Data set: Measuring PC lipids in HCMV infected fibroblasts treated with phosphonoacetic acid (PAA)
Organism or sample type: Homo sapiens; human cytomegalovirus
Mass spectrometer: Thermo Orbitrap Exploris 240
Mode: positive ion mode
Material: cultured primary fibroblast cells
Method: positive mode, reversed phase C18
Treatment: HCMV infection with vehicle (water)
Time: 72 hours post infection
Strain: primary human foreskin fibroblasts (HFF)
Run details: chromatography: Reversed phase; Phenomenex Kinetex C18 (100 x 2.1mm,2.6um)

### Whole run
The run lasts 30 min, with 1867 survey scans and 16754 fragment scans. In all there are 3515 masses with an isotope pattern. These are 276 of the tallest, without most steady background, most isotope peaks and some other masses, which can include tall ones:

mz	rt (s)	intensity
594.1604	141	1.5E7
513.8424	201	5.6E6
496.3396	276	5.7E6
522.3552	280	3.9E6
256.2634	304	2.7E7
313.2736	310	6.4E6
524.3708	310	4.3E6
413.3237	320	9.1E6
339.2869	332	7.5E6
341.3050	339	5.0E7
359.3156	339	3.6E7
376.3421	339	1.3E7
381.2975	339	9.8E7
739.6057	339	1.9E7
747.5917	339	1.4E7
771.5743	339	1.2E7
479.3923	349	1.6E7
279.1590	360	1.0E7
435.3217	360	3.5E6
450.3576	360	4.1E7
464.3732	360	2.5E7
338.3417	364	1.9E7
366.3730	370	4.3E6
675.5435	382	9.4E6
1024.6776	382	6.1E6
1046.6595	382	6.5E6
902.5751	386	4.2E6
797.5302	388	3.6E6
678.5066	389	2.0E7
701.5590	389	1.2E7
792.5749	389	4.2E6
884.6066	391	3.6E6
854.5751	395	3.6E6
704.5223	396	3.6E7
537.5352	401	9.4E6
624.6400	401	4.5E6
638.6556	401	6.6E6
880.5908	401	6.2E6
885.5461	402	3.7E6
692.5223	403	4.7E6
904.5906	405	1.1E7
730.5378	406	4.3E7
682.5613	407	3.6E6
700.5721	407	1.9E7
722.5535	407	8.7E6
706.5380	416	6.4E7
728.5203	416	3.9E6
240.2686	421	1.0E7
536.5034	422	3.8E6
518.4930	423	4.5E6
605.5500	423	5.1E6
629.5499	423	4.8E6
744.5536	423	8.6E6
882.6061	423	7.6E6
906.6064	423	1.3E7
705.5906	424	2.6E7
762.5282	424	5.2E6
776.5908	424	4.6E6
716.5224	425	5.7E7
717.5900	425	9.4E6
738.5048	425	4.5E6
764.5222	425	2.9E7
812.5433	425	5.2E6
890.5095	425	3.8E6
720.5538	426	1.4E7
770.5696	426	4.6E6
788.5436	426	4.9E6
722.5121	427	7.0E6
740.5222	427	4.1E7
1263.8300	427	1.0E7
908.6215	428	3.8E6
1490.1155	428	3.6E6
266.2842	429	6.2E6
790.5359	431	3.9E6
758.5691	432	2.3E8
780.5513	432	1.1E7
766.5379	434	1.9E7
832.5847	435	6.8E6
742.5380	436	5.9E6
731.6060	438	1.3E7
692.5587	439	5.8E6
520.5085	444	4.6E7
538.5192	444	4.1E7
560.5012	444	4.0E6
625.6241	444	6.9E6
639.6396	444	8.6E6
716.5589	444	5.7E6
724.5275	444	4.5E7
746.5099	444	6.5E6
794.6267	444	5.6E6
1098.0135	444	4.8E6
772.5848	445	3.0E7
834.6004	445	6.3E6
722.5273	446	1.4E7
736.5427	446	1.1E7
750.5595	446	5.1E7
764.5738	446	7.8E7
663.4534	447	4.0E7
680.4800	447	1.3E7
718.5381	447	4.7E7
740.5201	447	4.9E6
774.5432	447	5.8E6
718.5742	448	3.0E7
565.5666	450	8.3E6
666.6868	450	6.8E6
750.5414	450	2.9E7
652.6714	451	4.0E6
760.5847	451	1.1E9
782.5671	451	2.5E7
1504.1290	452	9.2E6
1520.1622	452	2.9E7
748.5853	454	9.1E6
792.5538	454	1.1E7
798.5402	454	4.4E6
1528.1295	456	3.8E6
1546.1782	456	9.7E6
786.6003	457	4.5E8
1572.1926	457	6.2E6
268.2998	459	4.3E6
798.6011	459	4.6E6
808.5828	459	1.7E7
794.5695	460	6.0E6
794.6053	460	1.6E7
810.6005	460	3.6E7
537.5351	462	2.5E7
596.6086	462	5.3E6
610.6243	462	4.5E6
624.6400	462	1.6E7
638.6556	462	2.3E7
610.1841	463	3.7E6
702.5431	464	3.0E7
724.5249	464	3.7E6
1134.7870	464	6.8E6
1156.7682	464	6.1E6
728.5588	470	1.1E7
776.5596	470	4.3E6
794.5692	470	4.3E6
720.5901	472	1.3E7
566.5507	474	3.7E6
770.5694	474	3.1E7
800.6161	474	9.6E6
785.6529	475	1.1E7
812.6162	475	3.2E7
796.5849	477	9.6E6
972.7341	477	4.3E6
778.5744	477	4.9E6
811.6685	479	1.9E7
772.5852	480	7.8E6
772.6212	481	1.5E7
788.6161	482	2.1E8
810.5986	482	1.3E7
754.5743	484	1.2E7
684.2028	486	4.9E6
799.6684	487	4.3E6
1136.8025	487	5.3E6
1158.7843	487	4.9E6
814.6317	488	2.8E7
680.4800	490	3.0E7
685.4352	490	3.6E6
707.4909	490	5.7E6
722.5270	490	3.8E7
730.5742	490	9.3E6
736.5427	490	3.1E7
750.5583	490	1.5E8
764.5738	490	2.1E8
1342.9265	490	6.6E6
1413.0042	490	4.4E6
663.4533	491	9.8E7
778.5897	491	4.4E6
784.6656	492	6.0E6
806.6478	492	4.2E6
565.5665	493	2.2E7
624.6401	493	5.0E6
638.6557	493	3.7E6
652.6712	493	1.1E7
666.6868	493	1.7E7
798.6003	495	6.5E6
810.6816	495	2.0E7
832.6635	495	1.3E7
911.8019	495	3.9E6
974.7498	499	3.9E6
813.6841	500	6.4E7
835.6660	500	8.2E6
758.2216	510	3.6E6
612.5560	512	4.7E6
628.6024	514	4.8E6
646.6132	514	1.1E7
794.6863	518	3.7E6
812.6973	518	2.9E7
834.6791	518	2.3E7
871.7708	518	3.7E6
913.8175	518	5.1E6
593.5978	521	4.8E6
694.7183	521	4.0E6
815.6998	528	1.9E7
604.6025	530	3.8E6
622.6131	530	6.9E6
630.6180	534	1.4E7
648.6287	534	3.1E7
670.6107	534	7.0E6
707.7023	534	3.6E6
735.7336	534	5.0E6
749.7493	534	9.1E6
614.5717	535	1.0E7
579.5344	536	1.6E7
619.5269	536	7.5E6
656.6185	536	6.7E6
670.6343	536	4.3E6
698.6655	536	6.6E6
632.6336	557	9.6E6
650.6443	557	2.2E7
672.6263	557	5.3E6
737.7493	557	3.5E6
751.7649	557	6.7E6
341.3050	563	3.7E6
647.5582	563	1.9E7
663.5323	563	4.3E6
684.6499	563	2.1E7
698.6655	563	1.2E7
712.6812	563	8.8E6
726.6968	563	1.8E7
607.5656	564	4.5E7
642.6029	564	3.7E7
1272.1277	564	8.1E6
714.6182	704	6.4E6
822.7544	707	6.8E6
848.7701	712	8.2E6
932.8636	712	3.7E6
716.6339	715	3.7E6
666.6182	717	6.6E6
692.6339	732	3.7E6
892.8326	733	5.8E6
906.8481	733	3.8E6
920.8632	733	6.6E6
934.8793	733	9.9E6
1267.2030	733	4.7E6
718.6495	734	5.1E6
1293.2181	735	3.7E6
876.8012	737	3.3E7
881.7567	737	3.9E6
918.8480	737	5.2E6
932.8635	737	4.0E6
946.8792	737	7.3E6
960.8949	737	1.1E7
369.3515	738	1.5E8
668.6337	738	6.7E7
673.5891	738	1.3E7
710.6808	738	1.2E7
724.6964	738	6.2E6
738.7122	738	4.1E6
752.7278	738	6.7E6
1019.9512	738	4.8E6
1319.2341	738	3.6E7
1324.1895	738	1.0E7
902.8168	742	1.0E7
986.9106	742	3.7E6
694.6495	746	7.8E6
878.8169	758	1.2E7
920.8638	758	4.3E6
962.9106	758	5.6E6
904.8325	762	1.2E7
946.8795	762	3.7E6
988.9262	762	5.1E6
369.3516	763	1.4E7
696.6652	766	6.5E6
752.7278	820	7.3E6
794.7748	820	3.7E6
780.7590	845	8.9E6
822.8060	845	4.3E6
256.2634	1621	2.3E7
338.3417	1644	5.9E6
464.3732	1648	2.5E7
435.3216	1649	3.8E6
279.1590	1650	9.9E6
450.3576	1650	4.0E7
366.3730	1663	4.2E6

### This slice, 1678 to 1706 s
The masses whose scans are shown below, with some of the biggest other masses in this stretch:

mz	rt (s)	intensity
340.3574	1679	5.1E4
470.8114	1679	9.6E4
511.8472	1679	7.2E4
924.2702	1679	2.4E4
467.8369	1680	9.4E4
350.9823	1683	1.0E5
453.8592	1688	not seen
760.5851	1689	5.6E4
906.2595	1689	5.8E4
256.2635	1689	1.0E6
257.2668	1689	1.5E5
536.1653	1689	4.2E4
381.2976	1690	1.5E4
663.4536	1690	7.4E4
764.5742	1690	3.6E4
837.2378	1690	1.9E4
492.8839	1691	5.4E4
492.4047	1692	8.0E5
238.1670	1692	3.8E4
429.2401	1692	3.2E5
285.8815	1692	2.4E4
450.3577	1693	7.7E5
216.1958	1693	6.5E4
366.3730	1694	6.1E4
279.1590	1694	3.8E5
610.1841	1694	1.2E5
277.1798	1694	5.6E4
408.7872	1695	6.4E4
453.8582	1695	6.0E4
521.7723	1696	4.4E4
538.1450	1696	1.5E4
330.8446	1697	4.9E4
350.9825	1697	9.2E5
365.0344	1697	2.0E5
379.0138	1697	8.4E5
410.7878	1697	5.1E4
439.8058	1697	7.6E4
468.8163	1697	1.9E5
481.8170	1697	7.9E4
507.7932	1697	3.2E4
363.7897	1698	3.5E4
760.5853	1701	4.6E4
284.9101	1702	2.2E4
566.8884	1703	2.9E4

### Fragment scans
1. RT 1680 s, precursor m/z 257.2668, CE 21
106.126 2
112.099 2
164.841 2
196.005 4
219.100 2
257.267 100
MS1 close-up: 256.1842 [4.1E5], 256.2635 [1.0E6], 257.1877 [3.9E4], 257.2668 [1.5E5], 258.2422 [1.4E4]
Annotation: Tentative composition C16H34NO+. What was isolated is the M+1 isotope of that ion.

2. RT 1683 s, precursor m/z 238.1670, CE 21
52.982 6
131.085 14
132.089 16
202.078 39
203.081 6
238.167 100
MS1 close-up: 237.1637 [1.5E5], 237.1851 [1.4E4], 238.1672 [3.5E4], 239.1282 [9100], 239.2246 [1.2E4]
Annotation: The ion is C18H21+. What was isolated is the M+1 isotope of that ion.

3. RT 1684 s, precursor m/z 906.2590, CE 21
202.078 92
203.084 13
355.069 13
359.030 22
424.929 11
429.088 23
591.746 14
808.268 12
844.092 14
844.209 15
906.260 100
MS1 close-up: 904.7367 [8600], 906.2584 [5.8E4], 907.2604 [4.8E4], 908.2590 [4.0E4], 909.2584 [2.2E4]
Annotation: Reads as siloxane background ion. This scan alone may not settle the call.

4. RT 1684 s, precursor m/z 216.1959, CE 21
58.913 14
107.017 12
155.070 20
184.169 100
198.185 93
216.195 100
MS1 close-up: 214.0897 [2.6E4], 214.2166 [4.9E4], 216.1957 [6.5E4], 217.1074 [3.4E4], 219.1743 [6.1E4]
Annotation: C12H26NO2+; most likely C12H25NO2 as [M+H]+. No structure assigned.
Annotated peaks:
- 216.195: C12H26NO2+ precursor
- 198.185: C12H24NO+ (H2O lost)
- 184.169: C11H22NO+ (CH4O lost)

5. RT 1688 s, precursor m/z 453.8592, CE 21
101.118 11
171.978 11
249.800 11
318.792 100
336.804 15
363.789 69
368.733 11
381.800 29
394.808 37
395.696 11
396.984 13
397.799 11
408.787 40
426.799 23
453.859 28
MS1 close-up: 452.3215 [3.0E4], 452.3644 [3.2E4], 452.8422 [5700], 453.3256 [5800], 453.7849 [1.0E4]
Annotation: Reads as inorganic or metal-containing ion.

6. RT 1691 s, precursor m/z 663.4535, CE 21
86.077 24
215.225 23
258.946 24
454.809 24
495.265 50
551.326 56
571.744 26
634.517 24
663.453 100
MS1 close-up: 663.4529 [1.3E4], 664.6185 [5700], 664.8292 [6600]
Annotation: Tentative composition C42H64O4P+.

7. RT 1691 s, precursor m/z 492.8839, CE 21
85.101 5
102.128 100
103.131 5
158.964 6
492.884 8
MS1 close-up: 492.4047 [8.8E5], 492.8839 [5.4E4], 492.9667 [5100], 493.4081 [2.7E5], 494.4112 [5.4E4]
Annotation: No confident formula. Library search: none. The spectrum may be mixed.

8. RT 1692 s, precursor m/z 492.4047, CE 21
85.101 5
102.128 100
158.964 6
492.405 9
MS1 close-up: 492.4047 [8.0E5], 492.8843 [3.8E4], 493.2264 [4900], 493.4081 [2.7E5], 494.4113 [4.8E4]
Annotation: [M+H]+ of C30H53NO4; a weak lead is CCCCCCNC(=O)CCC(C)C1CCC2C3C(O)CC4CC(O)CCC4(C)C3CC(O)C12C or something close to it.
Annotated peaks:
- 492.405: C30H54NO4+ precursor
- 102.128: C6H16N+
- 85.101: C6H13+
Possible structures for C30H53NO4 [M+H]+ (probability):
- 24% CCCCCCNC(=O)CCC(C)C1CCC2C3C(O)CC4CC(O)CCC4(C)C3CC(O)C12C
- 4% CCCCCCNC(=O)CCC(C)C1CCC2C3C(O)C(O)C4CC(O)CCC4(C)C3CCC12C (in silico)
- 72% not listed

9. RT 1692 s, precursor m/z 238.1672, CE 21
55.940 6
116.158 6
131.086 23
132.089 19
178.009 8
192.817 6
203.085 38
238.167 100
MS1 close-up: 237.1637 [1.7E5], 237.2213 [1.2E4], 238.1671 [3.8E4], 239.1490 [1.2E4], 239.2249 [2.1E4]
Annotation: Tentative composition C18H21+. What was isolated is the M+1 isotope of that ion.

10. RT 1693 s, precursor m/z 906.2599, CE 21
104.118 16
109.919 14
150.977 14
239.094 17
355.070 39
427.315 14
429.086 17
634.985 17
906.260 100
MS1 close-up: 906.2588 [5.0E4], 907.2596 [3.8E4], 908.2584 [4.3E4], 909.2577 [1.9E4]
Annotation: Reads as siloxane background ion. This scan alone may not settle the call.

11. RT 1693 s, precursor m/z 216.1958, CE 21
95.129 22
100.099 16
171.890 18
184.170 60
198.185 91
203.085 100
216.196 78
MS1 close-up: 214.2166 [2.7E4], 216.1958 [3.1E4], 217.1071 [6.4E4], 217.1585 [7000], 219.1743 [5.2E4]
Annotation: C12H26NO2+; most likely C12H25NO2 as [M+H]+. No structure assigned.

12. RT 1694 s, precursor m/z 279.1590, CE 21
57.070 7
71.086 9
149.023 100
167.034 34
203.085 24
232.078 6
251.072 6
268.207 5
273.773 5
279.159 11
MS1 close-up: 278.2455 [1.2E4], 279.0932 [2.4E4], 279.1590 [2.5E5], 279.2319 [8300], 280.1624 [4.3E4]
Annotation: Tentatively MEHP, CCCCC(CC)COC(=O)c1ccccc1C(=O)O (C16H22O4, [M+H]+).
Annotated peaks:
- 279.159: C16H23O4+ precursor
- 167.034: C8H7O4+
- 149.023: C8H5O3+
- 71.086: C5H11+
- 57.070: C4H9+
Possible structures for C16H22O4 [M+H]+ (probability):
- 65% MEHP, CCCCC(CC)COC(=O)c1ccccc1C(=O)O
- 4% Octyl hydrogen phthalate, CCCCCCCCOC(=O)c1ccccc1C(=O)O
- 31% not listed

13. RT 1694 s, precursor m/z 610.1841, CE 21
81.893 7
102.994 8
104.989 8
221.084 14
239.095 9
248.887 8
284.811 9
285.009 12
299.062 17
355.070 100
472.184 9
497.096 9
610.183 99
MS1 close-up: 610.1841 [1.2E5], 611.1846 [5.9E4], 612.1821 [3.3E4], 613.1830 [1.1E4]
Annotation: Reads as siloxane background ion. This scan alone may not settle the call.

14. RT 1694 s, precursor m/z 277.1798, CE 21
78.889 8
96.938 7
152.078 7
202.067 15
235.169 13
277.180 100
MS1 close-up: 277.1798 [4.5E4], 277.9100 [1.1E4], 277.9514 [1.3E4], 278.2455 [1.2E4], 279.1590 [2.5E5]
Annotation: Tentative composition C17H25O3+. This scan alone may not settle the call.

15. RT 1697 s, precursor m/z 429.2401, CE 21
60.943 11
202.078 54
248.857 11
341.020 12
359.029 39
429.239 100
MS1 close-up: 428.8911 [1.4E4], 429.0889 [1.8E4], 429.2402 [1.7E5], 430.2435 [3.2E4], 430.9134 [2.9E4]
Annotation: Reads as siloxane background ion. This scan alone may not settle the call.

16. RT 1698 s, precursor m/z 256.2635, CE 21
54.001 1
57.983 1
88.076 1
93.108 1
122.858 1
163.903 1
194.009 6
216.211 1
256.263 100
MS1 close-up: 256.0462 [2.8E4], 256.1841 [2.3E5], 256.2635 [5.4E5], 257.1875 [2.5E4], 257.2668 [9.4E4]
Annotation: Tentative composition C16H34NO+. Possibly formed in the source.

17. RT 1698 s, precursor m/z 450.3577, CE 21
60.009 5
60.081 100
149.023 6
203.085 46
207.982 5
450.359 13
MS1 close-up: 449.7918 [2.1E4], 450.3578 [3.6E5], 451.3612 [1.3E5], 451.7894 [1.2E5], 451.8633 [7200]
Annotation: The ion is C27H48NO4+. This scan alone may not settle the call.
Annotated peaks:
- 450.359: C27H48NO4+ precursor
- 149.023: C8H5O3+
- 60.081: C3H10N+

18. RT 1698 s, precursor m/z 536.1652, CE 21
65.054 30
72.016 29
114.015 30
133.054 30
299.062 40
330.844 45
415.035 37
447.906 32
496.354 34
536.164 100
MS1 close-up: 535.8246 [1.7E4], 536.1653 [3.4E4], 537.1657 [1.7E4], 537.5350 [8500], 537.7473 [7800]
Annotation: Reads as siloxane background ion. This scan alone may not settle the call.

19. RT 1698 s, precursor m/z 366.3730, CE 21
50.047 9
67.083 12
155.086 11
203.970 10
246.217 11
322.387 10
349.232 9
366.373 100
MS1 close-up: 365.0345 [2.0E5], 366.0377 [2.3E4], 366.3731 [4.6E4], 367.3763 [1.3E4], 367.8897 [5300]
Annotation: Tentative composition C24H48NO+. This scan alone may not settle the call.

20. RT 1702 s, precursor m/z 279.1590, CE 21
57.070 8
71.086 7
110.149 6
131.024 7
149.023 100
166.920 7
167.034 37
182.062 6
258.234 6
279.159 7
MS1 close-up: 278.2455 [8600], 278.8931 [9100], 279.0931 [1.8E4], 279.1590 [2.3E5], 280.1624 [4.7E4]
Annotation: Tentatively MEHP, CCCCC(CC)COC(=O)c1ccccc1C(=O)O (C16H22O4, [M+H]+).
Annotated peaks:
- 279.159: C16H23O4+ precursor
- 167.034: C8H7O4+
- 149.023: C8H5O3+
- 71.086: C5H11+
- 57.070: C4H9+
Possible structures for C16H22O4 [M+H]+ (probability):
- 66% MEHP, CCCCC(CC)COC(=O)c1ccccc1C(=O)O
- 4% Octyl hydrogen phthalate, CCCCCCCCOC(=O)c1ccccc1C(=O)O
- 30% not listed

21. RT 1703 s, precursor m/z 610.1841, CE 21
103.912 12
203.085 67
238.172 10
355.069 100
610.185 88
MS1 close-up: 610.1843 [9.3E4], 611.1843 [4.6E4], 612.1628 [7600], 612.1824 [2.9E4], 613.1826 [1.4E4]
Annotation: Reads as siloxane background ion. This scan alone may not settle the call.

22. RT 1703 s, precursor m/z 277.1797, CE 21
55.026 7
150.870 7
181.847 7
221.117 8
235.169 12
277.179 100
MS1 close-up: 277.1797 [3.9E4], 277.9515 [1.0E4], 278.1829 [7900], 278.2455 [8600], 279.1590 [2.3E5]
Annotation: The ion is C17H25O3+.

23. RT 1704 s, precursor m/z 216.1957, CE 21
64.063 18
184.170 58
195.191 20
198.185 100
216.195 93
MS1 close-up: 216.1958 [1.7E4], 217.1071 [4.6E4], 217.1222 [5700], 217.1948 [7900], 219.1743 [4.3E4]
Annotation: The ion is C12H26NO2+.
Annotated peaks:
- 216.195: C12H26NO2+ precursor
- 198.185: C12H24NO+ (H2O lost)
- 184.170: C11H22NO+ (CH4O lost)

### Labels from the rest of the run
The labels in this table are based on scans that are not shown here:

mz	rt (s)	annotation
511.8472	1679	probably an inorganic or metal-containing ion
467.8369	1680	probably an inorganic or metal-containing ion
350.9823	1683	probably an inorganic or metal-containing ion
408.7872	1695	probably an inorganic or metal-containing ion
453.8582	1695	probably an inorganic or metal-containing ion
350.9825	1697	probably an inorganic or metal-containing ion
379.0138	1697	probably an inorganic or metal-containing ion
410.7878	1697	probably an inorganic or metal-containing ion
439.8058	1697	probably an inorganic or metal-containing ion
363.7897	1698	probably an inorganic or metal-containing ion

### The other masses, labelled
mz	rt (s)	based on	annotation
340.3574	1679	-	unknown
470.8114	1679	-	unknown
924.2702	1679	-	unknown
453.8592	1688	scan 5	probably an inorganic or metal-containing ion (not in the survey scan, so doubtful)
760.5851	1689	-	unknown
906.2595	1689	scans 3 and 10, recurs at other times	probably a siloxane background ion (perhaps background, or a peak's tail)
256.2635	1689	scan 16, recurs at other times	tentatively C16H34NO+ (perhaps background, or a peak's tail)
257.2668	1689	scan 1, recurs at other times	perhaps an isotope peak of C16H34NO+ (perhaps background, or a peak's tail)
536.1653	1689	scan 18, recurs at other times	probably a siloxane background ion (perhaps background, or a peak's tail)
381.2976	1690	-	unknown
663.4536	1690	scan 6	tentatively C42H64O4P+
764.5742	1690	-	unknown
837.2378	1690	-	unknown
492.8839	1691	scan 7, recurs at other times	unknown (perhaps background, or a peak's tail)
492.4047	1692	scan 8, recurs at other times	tentatively CCCCCCNC(=O)CCC(C)C1CCC2C3C(O)CC4CC(O)CCC4(C)C3CC(O)C12C or an isomer, C30H53NO4 [M+H]+ (perhaps background, or a peak's tail)
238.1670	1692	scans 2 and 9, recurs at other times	perhaps an isotope peak of C18H21+ (perhaps background, or a peak's tail)
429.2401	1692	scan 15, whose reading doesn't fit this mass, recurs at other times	unknown (perhaps background, or a peak's tail)
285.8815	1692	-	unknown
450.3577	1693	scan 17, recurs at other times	probably C27H48NO4+ (perhaps background, or a peak's tail)
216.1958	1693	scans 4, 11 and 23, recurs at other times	probably C12H25NO2 [M+H]+ (perhaps background, or a peak's tail)
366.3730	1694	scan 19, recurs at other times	tentatively C24H48NO+ (perhaps background, or a peak's tail)
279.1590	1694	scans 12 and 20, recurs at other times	tentatively MEHP, C16H22O4 [M+H]+, usually a lab contaminant (perhaps background, or a peak's tail)
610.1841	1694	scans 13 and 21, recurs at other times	probably a siloxane background ion (perhaps background, or a peak's tail)
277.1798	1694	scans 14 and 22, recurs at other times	tentatively C17H25O3+ (perhaps background, or a peak's tail)
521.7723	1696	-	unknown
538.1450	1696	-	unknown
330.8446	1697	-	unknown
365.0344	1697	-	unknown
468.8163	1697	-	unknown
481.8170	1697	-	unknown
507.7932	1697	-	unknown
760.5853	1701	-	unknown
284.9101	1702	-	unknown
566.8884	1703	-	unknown